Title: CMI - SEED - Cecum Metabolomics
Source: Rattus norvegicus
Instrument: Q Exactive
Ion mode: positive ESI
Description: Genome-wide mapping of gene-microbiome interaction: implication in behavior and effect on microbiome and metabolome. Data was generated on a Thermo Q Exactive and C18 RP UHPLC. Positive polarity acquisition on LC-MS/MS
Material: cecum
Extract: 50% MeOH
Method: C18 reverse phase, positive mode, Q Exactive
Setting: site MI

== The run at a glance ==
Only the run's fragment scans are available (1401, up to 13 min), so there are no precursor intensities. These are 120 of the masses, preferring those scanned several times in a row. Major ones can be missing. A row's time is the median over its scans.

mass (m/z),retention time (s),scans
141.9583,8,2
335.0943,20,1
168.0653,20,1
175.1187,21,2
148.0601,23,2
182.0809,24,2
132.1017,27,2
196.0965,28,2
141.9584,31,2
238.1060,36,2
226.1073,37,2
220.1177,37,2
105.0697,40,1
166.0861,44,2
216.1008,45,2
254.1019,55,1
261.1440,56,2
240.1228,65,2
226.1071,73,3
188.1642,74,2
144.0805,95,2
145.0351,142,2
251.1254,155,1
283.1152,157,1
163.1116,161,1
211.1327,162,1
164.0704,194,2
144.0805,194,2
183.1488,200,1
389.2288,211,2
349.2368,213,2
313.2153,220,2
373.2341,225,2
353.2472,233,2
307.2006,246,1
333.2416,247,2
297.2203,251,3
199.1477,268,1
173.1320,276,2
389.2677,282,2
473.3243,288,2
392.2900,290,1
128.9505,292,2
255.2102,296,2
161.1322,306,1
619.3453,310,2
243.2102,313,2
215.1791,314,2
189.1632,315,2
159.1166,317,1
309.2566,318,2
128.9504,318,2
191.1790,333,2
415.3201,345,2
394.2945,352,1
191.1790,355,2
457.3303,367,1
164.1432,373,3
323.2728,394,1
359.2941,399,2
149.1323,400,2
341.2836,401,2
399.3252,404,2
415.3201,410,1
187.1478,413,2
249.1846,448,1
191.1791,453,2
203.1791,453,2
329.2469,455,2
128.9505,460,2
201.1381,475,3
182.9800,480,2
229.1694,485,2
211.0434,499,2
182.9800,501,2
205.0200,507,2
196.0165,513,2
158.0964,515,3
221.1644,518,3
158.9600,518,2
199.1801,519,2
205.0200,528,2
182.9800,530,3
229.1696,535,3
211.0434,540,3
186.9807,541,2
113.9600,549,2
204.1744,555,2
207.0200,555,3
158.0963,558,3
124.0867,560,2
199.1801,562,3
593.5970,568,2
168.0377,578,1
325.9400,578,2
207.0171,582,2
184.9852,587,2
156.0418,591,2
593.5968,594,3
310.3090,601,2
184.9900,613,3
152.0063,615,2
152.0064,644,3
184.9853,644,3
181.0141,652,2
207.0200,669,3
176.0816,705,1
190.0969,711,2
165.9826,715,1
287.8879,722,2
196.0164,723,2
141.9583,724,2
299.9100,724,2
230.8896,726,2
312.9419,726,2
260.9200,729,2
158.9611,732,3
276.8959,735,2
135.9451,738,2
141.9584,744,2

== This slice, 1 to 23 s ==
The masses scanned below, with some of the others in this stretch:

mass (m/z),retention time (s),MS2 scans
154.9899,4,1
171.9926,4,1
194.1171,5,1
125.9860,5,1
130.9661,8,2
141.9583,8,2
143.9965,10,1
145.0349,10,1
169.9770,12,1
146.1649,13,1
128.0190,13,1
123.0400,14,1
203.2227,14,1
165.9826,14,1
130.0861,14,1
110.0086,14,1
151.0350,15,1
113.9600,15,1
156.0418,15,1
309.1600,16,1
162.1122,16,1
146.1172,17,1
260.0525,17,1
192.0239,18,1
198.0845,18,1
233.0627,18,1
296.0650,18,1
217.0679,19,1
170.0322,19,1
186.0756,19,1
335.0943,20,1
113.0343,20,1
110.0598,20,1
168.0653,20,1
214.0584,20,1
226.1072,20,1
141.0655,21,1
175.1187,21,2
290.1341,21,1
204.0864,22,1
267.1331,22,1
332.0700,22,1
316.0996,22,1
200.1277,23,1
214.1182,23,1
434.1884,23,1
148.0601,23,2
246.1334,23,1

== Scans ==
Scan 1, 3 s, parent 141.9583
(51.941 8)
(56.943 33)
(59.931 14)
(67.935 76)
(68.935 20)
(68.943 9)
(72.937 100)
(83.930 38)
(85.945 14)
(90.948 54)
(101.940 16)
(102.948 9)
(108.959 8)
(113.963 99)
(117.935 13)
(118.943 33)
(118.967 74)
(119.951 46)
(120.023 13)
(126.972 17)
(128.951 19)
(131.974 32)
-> Reads as inorganic or metal-containing ion. Estimated probability 0.80.

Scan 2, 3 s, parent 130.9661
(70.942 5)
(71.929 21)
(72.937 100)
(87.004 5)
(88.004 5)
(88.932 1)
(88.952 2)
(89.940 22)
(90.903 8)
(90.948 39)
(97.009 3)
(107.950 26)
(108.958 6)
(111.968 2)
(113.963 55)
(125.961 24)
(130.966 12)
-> Reads as inorganic or metal-containing ion. Estimated probability 0.80.

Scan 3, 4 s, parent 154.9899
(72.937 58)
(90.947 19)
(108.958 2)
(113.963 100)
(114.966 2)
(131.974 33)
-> Reads as inorganic or metal-containing ion. Estimated probability 0.80.

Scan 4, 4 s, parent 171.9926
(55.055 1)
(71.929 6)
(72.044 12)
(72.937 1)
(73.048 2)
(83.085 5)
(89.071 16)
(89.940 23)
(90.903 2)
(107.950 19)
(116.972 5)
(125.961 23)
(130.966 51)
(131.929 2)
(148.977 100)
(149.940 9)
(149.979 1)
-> Reads as inorganic or metal-containing ion. Estimated probability 0.80.

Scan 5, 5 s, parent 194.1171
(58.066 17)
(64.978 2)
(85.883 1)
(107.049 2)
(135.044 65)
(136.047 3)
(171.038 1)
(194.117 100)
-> [M]+ of C11H16NO2; best candidate, uncertain: (4-carboxyphenyl)methyl-trimethylazanium, C[N+](C)(C)Cc1ccc(C(=O)O)cc1. Estimated probability 0.58.
Candidates for C11H16NO2 [M]+, with the chance of each:
  (4-carboxyphenyl)methyl-trimethylazanium, C[N+](C)(C)Cc1ccc(C(=O)O)cc1: 0.58
  (3-carboxyphenyl)methyl-trimethylazanium, C[N+](C)(C)Cc1cccc(C(=O)O)c1: 0.06
  not listed: 0.36
Peaks:
  58.066 C3H8N+ (C8H8O2 lost)
  135.044 C8H7O2+ (C3H9N lost)
  194.117 C11H16NO2+ (precursor)

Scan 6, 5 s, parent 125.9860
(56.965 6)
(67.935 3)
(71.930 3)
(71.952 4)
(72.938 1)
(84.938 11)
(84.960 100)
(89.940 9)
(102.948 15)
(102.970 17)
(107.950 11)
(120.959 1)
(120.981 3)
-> Reads as inorganic or metal-containing ion. Estimated probability 0.80.

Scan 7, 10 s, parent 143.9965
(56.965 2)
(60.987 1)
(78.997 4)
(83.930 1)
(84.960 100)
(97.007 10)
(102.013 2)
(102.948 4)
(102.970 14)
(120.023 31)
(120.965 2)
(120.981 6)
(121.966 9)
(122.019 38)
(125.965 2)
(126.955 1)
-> Reads as inorganic or metal-containing ion. A better scan would help confirm this. Estimated probability 0.78.

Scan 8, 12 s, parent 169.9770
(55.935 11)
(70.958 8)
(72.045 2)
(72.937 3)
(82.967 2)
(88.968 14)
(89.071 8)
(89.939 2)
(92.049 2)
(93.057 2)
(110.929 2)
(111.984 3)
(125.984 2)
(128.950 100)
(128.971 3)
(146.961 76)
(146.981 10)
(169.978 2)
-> Reads as inorganic or metal-containing ion. Estimated probability 0.80.

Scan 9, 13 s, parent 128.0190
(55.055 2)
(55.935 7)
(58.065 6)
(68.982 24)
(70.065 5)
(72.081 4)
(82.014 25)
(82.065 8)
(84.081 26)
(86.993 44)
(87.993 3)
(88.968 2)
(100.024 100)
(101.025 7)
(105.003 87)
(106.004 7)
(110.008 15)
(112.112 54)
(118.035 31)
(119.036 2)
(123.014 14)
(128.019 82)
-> Probably not a sample metabolite as such: magnesium adduct ion, MgC3H6NO3+. Estimated probability 0.86.

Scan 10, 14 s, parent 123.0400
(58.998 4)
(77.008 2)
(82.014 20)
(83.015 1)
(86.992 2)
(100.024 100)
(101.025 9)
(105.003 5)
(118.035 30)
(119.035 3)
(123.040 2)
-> Probably not a sample metabolite as such: magnesium adduct ion, MgC4H7N2O+. Estimated probability 0.89.

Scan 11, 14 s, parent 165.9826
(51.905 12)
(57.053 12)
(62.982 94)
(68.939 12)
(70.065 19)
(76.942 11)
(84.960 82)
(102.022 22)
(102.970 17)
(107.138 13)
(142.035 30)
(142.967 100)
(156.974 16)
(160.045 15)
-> Reads as inorganic or metal-containing ion. Estimated probability 0.80.

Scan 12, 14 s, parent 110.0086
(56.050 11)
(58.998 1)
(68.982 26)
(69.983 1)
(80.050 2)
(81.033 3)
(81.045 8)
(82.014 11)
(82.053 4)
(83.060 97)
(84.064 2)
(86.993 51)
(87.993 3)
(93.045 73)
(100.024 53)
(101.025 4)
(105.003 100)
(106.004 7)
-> Probably not a sample metabolite as such: magnesium adduct ion, MgC3H4NO2+. Estimated probability 0.80.

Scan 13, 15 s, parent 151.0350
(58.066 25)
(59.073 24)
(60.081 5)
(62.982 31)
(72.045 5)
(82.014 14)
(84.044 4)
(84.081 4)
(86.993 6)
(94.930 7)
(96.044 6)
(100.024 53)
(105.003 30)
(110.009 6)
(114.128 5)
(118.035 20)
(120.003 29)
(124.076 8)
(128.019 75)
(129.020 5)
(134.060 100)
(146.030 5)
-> Probably not a sample metabolite as such: magnesium adduct ion, MgC5H7N2O2+. Estimated probability 0.65.

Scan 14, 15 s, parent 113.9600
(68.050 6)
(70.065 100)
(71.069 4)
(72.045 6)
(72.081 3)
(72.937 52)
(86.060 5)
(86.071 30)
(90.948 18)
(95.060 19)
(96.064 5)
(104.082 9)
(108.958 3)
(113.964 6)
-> Reads as inorganic or metal-containing ion. A better scan would help confirm this. Estimated probability 0.78.

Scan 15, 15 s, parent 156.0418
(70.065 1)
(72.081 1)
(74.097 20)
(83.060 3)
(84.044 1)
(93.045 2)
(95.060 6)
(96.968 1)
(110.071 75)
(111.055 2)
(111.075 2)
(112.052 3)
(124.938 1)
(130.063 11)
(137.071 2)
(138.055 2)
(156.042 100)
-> Reads as inorganic or metal-containing ion. A better scan would help confirm this. Estimated probability 0.78.

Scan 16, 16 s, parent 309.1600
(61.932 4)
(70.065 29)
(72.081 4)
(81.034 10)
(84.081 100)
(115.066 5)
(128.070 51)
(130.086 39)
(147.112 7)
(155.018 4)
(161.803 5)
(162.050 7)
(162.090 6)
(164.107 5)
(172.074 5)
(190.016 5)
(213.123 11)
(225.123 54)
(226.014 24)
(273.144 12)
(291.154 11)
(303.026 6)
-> Fragments with one fitting formula: 147.112 C6H15N2O2+, 130.086 C6H12NO2+, 128.070 C6H10NO2+, 84.081 C5H10N+, 81.034 C5H5O+, 70.065 C4H8N+. Possible markers: 84.081 (lysine or pipecolate immonium), 70.065 (proline immonium).

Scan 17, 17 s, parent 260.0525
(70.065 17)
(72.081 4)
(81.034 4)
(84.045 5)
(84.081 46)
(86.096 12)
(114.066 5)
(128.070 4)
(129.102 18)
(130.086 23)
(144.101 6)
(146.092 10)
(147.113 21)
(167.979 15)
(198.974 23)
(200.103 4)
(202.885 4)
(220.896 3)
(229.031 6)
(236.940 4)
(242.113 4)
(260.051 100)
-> Ion formula probably C11H11NNaO5+. This ion alone may not settle the call.

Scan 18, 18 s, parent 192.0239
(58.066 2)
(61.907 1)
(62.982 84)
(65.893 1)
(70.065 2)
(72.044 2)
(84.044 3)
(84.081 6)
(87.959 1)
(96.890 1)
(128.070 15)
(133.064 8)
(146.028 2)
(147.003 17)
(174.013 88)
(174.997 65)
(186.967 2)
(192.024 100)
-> Mass differences fit NH3 to 174.997, H2O to 174.013, CH3NO to 147.003, C5H7NO3 to 62.982.

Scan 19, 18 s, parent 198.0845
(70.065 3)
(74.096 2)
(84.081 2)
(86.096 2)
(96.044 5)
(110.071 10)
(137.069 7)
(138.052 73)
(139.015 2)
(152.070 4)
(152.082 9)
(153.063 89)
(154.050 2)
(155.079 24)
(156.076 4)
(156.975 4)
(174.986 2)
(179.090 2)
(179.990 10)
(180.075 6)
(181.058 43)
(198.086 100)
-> [M+Na]+, C6H13N3O3, O=C(O)C(N)CCCNC(N)=O, Citrulline [level 2].
Peaks:
  137.069 C5H10N2NaO+ (CH3NO2 lost)
  138.052 C5H9NNaO2+ (CH4N2O lost)
  153.063 C5H10N2NaO2+ (CH3NO lost)
  155.079 C5H12N2NaO2+ (HNCO lost)
  180.075 C6H11N3NaO2+ (H2O lost)
  181.058 C6H10N2NaO3+ (NH3 lost)
  198.086 C6H13N3NaO3+ (precursor)

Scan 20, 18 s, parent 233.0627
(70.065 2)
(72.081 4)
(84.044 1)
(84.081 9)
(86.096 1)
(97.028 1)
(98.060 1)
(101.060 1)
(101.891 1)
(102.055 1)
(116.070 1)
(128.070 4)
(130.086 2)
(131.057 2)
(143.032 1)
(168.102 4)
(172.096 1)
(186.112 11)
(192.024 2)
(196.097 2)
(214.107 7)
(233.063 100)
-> Fragments with one fitting formula: 102.055 C4H8NO2+, 101.060 C5H9O2+, 98.060 C5H8NO+, 84.044 C4H6NO+, 70.065 C4H8N+. Possible markers: 70.065 (proline immonium).

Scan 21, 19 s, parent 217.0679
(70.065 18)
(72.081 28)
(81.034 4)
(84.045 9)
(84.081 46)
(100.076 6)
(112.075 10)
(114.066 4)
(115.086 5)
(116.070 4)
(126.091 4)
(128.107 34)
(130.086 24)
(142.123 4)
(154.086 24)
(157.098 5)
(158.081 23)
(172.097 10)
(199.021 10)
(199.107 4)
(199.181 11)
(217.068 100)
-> Fragments with one fitting formula: 114.066 C4H8N3O+, 112.075 C6H10NO+, 84.045 C4H6NO+, 81.034 C5H5O+. Possible markers: 84.045 (glutamate or glutamine fragment).

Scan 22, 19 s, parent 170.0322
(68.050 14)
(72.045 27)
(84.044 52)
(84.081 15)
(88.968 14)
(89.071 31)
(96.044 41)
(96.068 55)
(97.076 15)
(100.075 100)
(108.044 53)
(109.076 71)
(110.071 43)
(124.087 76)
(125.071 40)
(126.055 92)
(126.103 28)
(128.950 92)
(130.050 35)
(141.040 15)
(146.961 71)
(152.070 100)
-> Reads as inorganic or metal-containing ion. A better scan would help confirm this. Estimated probability 0.78.

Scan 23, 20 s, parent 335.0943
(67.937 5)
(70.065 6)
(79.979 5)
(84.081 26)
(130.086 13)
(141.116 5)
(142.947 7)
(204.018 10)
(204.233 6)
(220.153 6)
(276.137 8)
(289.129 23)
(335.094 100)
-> Fragments with one fitting formula: 130.086 C6H12NO2+, 84.081 C5H10N+, 70.065 C4H8N+. Possible markers: 84.081 (lysine or pipecolate immonium), 70.065 (proline immonium).

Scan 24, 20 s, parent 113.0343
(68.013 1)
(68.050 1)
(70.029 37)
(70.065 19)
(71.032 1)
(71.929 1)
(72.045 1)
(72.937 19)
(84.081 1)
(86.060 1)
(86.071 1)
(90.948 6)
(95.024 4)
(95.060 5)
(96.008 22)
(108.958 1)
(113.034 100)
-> Likely Uracil, O=c1cc[nH]c(=O)[nH]1 (C4H4N2O2, [M+H]+). Estimated probability 0.79. Class: Diazines.
Candidates for C4H4N2O2 [M+H]+, with the chance of each:
  Uracil, O=c1cc[nH]c(=O)[nH]1: 0.79
  not listed: 0.21
Peaks:
  70.029 C3H4NO+ (HNCO lost)
  95.024 C4H3N2O+ (H2O lost)
  96.008 C4H2NO2+ (NH3 lost)
  113.034 C4H5N2O2+ (precursor)

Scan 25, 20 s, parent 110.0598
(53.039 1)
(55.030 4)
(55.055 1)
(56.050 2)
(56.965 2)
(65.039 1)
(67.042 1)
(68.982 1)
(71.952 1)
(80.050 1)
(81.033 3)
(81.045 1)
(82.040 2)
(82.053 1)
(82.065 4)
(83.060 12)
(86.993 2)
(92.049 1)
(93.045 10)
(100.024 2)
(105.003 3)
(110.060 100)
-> Ion formula probably C6H8NO+.

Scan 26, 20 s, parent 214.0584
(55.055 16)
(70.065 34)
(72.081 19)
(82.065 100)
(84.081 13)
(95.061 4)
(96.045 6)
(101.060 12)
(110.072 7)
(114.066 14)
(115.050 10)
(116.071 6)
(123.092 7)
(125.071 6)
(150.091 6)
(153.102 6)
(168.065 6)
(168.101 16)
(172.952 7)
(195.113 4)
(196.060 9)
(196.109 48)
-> Appears at about the same time as scan 19, and the two masses fit one molecule, C6H13N3O3, as [M+Na]+ there and [M+K]+ here. So this ion is probably C6H13KN3O3+.
Candidates for C6H13N3O3 [M+K]+, with the chance of each:
  Citrulline, NC(=O)NCCCC(N)C(=O)O: 0.19
  not listed: 0.81
Peaks:
  55.055 C4H7+ (C2H6KN3O3 lost)
  70.065 C4H8N+ (C2H5KN2O3 lost)
  72.081 C4H10N+ (C2H3KN2O3 lost)
  82.065 C5H8N+ (CH5KN2O3 lost)
  84.081 C5H10N+ (CH3KN2O3 lost)
  96.045 C5H6NO+
  101.060 C5H9O2+ (CH4KN3O lost)
  110.072 C5H8N3+
  114.066 C4H8N3O+ (C2H5KO2 lost)
  115.050 C4H7N2O2+ (C2H6KNO lost)
  116.071 C5H10NO2+ (CH3KN2O lost)
  125.071 C6H9N2O+

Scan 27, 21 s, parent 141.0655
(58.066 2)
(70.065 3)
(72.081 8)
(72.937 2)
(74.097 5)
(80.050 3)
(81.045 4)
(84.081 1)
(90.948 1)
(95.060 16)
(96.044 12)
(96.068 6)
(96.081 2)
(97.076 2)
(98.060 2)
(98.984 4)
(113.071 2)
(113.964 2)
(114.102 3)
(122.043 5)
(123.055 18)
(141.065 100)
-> C6H9N2O2+; most likely C6H8N2O2 as [M+H]+. No structure assigned. Estimated probability 0.74.
Candidates for C6H8N2O2 [M+H]+, with the chance of each:
  imidazole propionate, O=C(O)CCc1c[nH]cn1: 0.28
  not listed: 0.72
Peaks:
  58.066 C3H8N+ (C3HNO2 lost)
  70.065 C4H8N+ (C2HNO2 lost)
  80.050 C5H6N+ (CH3NO2 lost)
  81.045 C4H5N2+ (C2H4O2 lost)
  95.060 C5H7N2+ (CH2O2 lost)
  96.044 C5H6NO+ (CH3NO lost)
  97.076 C5H9N2+ (CO2 lost)
  98.060 C5H8NO+ (HNCO lost)
  113.071 C5H9N2O+ (CO lost)
  123.055 C6H7N2O+ (H2O lost)
  141.065 C6H9N2O2+ (precursor)

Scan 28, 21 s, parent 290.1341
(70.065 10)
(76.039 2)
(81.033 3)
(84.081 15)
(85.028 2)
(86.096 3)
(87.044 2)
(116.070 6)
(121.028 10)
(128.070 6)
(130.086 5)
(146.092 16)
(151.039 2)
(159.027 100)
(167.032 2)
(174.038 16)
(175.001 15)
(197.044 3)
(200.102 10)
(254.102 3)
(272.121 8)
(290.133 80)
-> Ion formula probably C11H20N3O6+. A better scan would help confirm this. Estimated probability 0.86.
Peaks:
  70.065 C4H8N+
  84.081 C5H10N+
  116.070 C5H10NO2+ (C6H10N2O4 lost)
  121.028 C7H5O2+
  128.070 C6H10NO2+ (C5H10N2O4 lost)
  130.086 C6H12NO2+ (C5H8N2O4 lost)
  146.092 C5H12N3O2+ (C6H8O4 lost)
  159.027 C4H5N3O4+•
  174.038 C6H8NO5+ (C5H12N2O lost)
  200.102 C8H14N3O3+ (C3H6O3 lost)
  290.133 C11H20N3O6+ (precursor)

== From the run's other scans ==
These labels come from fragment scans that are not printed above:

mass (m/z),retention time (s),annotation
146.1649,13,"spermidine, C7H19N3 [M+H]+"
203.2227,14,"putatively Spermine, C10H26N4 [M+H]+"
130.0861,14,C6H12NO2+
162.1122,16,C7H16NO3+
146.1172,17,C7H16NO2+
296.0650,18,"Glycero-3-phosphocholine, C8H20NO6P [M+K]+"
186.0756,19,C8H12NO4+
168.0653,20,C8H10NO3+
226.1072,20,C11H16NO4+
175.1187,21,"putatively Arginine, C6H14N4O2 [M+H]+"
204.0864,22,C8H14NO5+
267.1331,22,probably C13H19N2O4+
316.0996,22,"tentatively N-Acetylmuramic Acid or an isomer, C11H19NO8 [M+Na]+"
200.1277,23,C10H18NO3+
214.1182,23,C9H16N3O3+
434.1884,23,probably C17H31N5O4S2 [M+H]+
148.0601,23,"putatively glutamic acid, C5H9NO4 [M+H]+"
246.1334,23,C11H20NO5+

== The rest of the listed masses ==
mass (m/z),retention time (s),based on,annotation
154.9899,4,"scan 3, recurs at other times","probably an inorganic or metal-containing ion (perhaps background, or a peak's tail)"
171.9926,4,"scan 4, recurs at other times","probably an inorganic or metal-containing ion (perhaps background, or a peak's tail)"
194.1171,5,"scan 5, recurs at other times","tentatively (4-carboxyphenyl)methyl-trimethylazanium, C11H16NO2 [M]+, usually a lab contaminant (perhaps background, or a peak's tail)"
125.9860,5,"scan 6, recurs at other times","probably an inorganic or metal-containing ion (perhaps background, or a peak's tail)"
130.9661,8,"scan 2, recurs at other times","probably an inorganic or metal-containing ion (perhaps background, or a peak's tail)"
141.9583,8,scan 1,probably an inorganic or metal-containing ion
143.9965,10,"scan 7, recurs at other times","probably an inorganic or metal-containing ion (perhaps background, or a peak's tail)"
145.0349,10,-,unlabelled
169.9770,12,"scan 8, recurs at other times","probably an inorganic or metal-containing ion (perhaps background, or a peak's tail)"
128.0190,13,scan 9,probably a magnesium adduct ion
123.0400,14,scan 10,probably a magnesium adduct ion
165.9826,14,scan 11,probably an inorganic or metal-containing ion
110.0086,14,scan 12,probably a magnesium adduct ion
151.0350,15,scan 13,probably a magnesium adduct ion
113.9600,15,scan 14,probably an inorganic or metal-containing ion
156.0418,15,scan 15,probably an inorganic or metal-containing ion
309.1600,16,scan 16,unlabelled
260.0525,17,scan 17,tentatively C11H11NNaO5+
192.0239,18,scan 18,unlabelled
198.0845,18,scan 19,"putatively Citrulline, C6H13N3O3 [M+Na]+"
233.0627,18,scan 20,unlabelled
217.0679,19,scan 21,unlabelled
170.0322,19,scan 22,probably an inorganic or metal-containing ion
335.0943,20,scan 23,unlabelled
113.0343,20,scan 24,"likely Uracil, C4H4N2O2 [M+H]+"
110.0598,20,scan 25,tentatively C6H8NO+
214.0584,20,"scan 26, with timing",probably [M+K]+ of the molecule that gives 198.0845 (putatively Citrulline)
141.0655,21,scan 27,probably C6H8N2O2 [M+H]+
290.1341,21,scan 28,tentatively C11H20N3O6+
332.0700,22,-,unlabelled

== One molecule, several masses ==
- At 18 s, 2 masses probably come from one molecule, putatively Citrulline (C6H13N3O3): 198.0845 [M+Na]+ and 214.0584 [M+K]+.